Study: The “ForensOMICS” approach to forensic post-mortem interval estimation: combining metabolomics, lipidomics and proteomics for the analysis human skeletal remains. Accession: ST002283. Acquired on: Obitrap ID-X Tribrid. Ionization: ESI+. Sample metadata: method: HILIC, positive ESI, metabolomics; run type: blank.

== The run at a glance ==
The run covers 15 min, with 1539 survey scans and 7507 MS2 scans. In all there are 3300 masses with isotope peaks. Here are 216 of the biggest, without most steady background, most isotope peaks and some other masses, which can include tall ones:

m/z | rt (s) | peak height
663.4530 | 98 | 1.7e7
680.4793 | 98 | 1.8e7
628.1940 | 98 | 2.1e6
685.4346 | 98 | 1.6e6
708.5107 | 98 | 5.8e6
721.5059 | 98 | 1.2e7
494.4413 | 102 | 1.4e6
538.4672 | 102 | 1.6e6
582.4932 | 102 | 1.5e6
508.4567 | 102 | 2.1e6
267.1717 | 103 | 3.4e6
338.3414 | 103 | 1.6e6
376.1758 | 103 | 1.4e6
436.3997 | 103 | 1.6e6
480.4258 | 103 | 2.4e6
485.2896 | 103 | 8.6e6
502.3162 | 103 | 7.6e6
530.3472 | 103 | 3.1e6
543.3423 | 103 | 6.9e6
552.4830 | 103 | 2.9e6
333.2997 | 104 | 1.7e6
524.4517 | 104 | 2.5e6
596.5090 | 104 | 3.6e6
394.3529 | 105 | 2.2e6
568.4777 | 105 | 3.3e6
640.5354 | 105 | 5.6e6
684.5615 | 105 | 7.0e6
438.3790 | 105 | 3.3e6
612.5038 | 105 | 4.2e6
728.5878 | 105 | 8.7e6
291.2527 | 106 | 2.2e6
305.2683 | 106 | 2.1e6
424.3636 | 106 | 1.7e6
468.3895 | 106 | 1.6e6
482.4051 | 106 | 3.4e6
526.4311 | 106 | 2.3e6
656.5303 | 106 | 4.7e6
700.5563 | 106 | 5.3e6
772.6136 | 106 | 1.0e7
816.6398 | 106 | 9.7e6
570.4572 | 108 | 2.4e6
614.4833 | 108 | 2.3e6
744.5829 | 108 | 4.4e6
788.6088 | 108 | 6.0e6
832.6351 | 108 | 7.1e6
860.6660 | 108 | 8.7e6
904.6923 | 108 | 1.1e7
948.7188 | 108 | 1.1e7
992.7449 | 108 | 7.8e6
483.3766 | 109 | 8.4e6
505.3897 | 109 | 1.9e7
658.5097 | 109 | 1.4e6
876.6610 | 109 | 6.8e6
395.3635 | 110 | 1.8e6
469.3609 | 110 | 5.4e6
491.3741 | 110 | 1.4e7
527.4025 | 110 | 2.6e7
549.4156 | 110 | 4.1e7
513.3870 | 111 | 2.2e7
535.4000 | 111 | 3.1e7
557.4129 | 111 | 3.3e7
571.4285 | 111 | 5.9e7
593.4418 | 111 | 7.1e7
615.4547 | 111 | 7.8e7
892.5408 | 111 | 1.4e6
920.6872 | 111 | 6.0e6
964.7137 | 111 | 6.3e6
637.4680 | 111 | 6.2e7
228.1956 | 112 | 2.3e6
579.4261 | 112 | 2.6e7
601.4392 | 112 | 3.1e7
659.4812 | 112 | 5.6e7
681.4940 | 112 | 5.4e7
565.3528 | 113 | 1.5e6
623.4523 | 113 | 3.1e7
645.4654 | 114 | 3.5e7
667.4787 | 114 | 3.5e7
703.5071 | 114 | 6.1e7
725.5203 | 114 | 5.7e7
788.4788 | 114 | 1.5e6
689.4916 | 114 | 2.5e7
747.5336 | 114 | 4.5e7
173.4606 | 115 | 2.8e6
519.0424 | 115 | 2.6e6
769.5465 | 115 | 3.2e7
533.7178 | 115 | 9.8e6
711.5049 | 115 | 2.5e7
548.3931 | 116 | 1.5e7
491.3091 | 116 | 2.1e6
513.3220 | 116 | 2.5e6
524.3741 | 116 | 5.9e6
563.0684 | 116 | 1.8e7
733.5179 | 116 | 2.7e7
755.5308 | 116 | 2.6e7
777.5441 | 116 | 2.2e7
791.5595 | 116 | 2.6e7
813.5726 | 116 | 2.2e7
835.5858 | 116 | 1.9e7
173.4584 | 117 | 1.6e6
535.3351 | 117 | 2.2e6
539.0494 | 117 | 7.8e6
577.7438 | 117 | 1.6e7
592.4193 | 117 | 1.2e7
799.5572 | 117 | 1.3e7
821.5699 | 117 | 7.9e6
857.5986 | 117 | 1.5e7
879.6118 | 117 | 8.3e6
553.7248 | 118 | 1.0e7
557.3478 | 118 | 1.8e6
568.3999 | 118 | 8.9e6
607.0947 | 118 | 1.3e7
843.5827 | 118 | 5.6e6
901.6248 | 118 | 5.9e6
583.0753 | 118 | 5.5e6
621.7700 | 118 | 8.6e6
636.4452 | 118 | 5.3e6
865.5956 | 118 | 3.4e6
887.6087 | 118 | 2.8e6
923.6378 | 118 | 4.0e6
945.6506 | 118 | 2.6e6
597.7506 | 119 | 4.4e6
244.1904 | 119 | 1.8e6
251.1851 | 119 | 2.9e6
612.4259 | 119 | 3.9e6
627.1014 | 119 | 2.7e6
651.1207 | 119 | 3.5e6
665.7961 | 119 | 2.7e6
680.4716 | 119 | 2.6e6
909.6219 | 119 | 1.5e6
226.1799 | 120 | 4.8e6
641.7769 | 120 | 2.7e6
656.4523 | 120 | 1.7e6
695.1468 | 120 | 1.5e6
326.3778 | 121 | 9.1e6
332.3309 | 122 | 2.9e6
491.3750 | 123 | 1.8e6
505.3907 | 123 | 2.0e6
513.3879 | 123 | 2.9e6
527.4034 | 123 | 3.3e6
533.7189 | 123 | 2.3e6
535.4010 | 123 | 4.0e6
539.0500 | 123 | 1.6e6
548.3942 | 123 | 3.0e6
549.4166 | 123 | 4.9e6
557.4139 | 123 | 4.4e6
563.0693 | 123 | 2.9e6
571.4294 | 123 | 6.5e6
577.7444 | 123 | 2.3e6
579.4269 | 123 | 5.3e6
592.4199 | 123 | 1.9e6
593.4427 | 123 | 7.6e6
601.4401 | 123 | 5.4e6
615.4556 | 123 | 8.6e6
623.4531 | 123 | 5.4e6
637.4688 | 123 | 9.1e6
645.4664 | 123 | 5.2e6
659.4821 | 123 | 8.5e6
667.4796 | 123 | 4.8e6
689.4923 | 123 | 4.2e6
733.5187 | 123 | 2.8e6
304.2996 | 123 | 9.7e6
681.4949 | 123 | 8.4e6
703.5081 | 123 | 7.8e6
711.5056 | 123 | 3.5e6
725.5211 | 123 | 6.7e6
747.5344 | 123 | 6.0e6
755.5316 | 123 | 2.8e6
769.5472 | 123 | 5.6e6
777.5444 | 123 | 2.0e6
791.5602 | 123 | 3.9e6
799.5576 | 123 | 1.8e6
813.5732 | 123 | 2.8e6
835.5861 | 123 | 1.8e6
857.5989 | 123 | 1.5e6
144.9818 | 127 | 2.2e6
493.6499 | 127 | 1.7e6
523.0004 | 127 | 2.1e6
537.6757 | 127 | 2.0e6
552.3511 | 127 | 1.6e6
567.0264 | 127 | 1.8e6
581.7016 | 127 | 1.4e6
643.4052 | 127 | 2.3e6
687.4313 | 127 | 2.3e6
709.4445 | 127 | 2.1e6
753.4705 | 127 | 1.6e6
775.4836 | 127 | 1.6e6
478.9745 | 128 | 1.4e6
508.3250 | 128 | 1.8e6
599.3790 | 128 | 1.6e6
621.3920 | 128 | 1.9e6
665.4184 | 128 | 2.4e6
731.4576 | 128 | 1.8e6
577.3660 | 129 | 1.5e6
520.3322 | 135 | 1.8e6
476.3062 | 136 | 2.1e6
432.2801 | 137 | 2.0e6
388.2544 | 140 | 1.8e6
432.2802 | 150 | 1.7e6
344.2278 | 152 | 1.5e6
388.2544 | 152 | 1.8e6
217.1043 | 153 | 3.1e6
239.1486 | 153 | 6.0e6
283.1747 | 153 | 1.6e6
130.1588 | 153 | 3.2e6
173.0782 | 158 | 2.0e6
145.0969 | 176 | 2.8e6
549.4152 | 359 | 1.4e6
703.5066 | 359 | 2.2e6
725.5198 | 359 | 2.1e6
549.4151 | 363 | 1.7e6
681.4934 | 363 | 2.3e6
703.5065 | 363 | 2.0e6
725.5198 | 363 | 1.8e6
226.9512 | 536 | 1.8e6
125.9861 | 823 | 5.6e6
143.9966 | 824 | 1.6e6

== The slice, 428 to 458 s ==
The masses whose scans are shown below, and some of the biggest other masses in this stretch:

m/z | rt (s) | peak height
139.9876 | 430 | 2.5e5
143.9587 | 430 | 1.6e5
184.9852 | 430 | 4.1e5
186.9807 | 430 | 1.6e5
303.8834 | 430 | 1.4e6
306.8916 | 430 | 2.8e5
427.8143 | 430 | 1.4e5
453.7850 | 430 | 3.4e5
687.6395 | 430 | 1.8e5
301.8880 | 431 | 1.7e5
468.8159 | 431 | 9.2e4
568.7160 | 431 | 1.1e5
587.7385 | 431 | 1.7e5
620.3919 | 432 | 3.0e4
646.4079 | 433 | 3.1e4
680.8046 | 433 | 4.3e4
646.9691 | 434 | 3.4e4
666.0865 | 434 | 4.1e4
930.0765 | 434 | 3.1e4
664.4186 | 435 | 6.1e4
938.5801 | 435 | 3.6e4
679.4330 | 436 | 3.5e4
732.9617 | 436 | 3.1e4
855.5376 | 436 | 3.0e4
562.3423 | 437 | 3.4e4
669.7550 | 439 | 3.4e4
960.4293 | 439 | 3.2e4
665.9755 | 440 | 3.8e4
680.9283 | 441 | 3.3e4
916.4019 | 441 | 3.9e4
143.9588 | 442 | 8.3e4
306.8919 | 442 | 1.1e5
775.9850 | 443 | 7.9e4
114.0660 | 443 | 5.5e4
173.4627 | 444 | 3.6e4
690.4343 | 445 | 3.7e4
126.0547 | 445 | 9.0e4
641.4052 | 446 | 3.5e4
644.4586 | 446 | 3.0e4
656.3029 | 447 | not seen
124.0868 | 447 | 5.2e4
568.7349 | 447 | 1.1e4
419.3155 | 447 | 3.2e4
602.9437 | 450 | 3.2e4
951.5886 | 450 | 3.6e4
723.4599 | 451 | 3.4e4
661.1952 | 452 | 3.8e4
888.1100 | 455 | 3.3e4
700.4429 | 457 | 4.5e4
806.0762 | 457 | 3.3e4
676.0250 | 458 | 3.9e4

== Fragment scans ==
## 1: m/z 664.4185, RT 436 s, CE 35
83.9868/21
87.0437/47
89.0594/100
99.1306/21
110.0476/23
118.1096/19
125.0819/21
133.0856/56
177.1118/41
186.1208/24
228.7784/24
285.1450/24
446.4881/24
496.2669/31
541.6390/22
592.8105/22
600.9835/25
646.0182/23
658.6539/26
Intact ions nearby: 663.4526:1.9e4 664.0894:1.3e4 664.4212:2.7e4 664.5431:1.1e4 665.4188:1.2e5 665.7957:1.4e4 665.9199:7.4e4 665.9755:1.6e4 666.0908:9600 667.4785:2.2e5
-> No annotation.

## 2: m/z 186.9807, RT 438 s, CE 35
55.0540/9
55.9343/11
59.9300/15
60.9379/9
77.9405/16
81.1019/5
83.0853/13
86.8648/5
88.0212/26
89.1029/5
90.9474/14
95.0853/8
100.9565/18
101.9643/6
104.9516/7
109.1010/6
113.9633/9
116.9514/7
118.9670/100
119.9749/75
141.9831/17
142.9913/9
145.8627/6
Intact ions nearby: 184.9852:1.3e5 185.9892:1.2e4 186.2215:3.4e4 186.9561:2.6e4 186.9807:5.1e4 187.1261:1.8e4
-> Likely inorganic or metal-containing ion. Confidence 0.80.

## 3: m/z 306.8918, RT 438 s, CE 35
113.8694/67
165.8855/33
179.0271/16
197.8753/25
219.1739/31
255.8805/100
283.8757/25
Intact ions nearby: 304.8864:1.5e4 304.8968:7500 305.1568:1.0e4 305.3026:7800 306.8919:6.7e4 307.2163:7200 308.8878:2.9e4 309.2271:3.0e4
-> Likely inorganic or metal-containing ion. Confidence 0.80.

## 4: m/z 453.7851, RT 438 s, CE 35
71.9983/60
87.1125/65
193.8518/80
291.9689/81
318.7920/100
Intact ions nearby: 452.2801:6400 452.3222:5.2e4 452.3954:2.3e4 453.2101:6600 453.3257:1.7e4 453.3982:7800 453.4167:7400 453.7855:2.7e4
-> Likely inorganic or metal-containing ion. Confidence 0.65. The spectrum may be mixed.

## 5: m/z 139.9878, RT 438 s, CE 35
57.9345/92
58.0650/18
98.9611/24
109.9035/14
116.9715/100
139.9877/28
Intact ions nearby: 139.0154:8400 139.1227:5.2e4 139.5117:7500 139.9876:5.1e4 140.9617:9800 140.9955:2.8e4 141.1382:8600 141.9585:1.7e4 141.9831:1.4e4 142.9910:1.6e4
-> Likely inorganic or metal-containing ion. Confidence 0.80.

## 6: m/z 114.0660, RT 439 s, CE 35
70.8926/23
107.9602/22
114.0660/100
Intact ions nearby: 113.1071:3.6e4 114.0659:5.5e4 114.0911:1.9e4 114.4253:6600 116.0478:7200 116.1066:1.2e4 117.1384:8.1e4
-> The ion is C4H8N3O+. A better scan would help confirm this.

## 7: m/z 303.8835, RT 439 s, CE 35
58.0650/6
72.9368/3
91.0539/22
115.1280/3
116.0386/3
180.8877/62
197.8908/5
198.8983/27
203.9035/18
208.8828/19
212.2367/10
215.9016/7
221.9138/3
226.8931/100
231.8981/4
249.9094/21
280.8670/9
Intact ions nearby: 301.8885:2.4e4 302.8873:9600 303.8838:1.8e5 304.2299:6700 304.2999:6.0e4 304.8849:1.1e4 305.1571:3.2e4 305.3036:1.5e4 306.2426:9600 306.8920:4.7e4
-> Likely inorganic or metal-containing ion. Confidence 0.80.

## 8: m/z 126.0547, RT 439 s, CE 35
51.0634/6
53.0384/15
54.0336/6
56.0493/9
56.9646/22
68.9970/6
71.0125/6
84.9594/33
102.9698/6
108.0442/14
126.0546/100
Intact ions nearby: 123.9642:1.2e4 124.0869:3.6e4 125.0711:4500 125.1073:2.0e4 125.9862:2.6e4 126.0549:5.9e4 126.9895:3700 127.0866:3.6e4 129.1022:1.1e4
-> C6H8NO2+; most likely C6H7NO2 as [M+H]+. No structure assigned.

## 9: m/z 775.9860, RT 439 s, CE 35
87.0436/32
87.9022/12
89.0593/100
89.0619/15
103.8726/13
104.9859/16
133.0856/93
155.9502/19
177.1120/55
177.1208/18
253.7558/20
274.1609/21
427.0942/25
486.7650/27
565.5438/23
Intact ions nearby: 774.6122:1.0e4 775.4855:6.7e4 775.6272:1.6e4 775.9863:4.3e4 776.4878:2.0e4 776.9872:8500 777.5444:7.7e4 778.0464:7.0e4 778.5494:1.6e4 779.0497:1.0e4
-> Unassigned. The spectrum may be mixed.

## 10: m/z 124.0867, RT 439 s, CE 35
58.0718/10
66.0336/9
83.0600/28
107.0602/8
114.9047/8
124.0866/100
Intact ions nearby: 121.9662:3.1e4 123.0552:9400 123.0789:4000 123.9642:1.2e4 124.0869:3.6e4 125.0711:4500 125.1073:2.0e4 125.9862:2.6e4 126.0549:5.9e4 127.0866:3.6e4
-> The ion is C6H10N3+. Confidence 1.00.
Fragment ions: 124.0866 C6H10N3+ (precursor); 107.0602 C6H7N2+ (NH3 lost); 83.0600 C4H7N2+ (C2H3N lost); 66.0336 C4H4N+ (C2H6N2 lost)

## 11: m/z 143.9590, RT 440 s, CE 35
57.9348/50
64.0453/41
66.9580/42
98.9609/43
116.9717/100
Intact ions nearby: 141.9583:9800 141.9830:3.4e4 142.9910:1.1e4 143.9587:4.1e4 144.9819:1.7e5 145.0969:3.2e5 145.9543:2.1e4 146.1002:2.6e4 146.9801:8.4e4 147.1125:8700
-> Likely inorganic or metal-containing ion. Confidence 0.65.

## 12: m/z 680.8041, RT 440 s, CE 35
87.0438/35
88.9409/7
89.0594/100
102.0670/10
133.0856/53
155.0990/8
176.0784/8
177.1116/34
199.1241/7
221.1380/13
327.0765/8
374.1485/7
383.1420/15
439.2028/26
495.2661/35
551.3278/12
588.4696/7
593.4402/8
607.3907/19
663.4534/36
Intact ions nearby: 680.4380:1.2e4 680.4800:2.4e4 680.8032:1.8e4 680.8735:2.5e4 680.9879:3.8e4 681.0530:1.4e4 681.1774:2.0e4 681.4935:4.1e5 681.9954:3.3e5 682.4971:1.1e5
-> No annotation. The spectrum may be mixed.

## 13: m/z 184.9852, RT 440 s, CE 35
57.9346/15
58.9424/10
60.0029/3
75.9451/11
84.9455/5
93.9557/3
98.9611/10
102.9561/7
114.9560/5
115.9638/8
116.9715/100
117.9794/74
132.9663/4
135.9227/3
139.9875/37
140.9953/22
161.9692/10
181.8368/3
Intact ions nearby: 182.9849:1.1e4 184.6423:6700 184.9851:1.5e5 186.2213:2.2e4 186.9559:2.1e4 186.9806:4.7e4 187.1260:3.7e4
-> Likely inorganic or metal-containing ion. Confidence 0.80.

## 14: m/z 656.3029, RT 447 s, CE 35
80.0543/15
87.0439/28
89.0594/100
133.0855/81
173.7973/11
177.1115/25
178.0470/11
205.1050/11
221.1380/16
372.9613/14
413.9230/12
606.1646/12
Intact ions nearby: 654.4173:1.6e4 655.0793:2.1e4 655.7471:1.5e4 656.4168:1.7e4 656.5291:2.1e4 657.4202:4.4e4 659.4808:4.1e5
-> Candidate ion formulas, none certain: C35H46NO11+ 0.09; C33H47NNaO11+ 0.09.

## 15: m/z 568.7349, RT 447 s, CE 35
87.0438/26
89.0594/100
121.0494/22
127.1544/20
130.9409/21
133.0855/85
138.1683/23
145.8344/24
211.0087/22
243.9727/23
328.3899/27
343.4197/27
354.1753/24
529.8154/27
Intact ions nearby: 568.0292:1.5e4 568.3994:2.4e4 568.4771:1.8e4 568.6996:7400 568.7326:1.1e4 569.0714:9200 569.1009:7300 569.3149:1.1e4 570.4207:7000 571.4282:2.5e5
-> No confident match or formula. The spectrum may be mixed.

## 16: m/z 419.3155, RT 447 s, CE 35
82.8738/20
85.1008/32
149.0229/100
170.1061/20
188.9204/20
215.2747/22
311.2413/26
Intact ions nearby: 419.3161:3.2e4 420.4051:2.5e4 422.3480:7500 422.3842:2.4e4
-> [M+H]+ of C26H42O4; a weak lead is Diisononyl phthalate, CC(C)CCCCCCOC(=O)c1ccccc1C(=O)OCCCCCCC(C)C or something close to it. Confidence 0.65.
Fragment ions: 149.0229 C8H5O3+; 85.1008 C6H13+
Candidates for C26H42O4 [M+H]+, with the chance of each: Diisononyl phthalate, CC(C)CCCCCCOC(=O)c1ccccc1C(=O)OCCCCCCC(C)C 0.46; bis(4,5-dimethylheptyl) benzene-1,2-dicarboxylate, CCC(C)C(C)CCCOC(=O)c1ccccc1C(=O)OCCCC(C)C(C)CC 0.04; not listed 0.50

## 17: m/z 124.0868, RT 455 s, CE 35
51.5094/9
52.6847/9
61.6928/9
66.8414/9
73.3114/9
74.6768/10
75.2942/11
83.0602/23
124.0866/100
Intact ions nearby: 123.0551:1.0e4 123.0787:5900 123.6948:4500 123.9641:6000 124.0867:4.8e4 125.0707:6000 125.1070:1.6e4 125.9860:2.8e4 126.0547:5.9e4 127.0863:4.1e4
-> Best ion formula, uncertain: C6H10N3+. A better scan would help confirm this.

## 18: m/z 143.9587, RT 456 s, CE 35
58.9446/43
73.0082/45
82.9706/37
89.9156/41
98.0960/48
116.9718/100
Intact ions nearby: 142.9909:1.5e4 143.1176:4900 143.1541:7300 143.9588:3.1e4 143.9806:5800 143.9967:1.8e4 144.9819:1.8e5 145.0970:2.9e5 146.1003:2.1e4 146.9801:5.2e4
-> Likely inorganic or metal-containing ion. Confidence 0.65.

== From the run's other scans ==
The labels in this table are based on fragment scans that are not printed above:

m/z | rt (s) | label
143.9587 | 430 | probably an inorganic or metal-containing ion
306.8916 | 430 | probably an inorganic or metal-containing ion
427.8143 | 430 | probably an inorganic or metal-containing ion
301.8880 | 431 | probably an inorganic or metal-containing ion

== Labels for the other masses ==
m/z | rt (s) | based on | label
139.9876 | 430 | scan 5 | probably an inorganic or metal-containing ion
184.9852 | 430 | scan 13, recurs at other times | probably an inorganic or metal-containing ion (perhaps background, or a peak's tail)
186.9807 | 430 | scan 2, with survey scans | probably an isotope peak of 184.9852
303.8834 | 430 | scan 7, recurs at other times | probably an inorganic or metal-containing ion (perhaps background, or a peak's tail)
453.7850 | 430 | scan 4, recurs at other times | probably an inorganic or metal-containing ion (perhaps background, or a peak's tail)
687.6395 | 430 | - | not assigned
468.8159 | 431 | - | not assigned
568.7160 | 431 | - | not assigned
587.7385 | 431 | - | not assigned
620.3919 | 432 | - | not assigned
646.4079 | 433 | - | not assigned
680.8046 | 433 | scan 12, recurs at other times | not assigned (perhaps background, or a peak's tail)
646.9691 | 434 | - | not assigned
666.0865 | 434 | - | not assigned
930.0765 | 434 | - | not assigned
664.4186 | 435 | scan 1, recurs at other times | not assigned (perhaps background, or a peak's tail)
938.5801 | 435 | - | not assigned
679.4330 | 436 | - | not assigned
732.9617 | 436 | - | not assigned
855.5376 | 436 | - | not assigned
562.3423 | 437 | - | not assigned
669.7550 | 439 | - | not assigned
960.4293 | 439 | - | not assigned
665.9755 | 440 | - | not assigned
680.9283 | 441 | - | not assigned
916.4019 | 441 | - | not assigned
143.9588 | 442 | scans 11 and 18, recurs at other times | probably an inorganic or metal-containing ion (perhaps background, or a peak's tail)
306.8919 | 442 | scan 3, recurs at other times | probably an inorganic or metal-containing ion (perhaps background, or a peak's tail)
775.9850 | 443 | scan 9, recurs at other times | not assigned (perhaps background, or a peak's tail)
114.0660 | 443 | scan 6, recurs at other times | probably C4H8N3O+ (perhaps background, or a peak's tail)
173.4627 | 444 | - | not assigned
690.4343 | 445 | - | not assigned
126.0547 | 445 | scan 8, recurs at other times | probably C6H7NO2 [M+H]+ (perhaps background, or a peak's tail)
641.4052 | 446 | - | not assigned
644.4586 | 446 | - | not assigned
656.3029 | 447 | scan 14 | not assigned
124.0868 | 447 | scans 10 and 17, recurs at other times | C6H10N3+ (perhaps background, or a peak's tail)
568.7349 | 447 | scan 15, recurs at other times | not assigned (perhaps background, or a peak's tail)
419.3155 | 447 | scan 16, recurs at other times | tentatively Diisononyl phthalate or an isomer, C26H42O4 [M+H]+, usually a lab contaminant (perhaps background, or a peak's tail)
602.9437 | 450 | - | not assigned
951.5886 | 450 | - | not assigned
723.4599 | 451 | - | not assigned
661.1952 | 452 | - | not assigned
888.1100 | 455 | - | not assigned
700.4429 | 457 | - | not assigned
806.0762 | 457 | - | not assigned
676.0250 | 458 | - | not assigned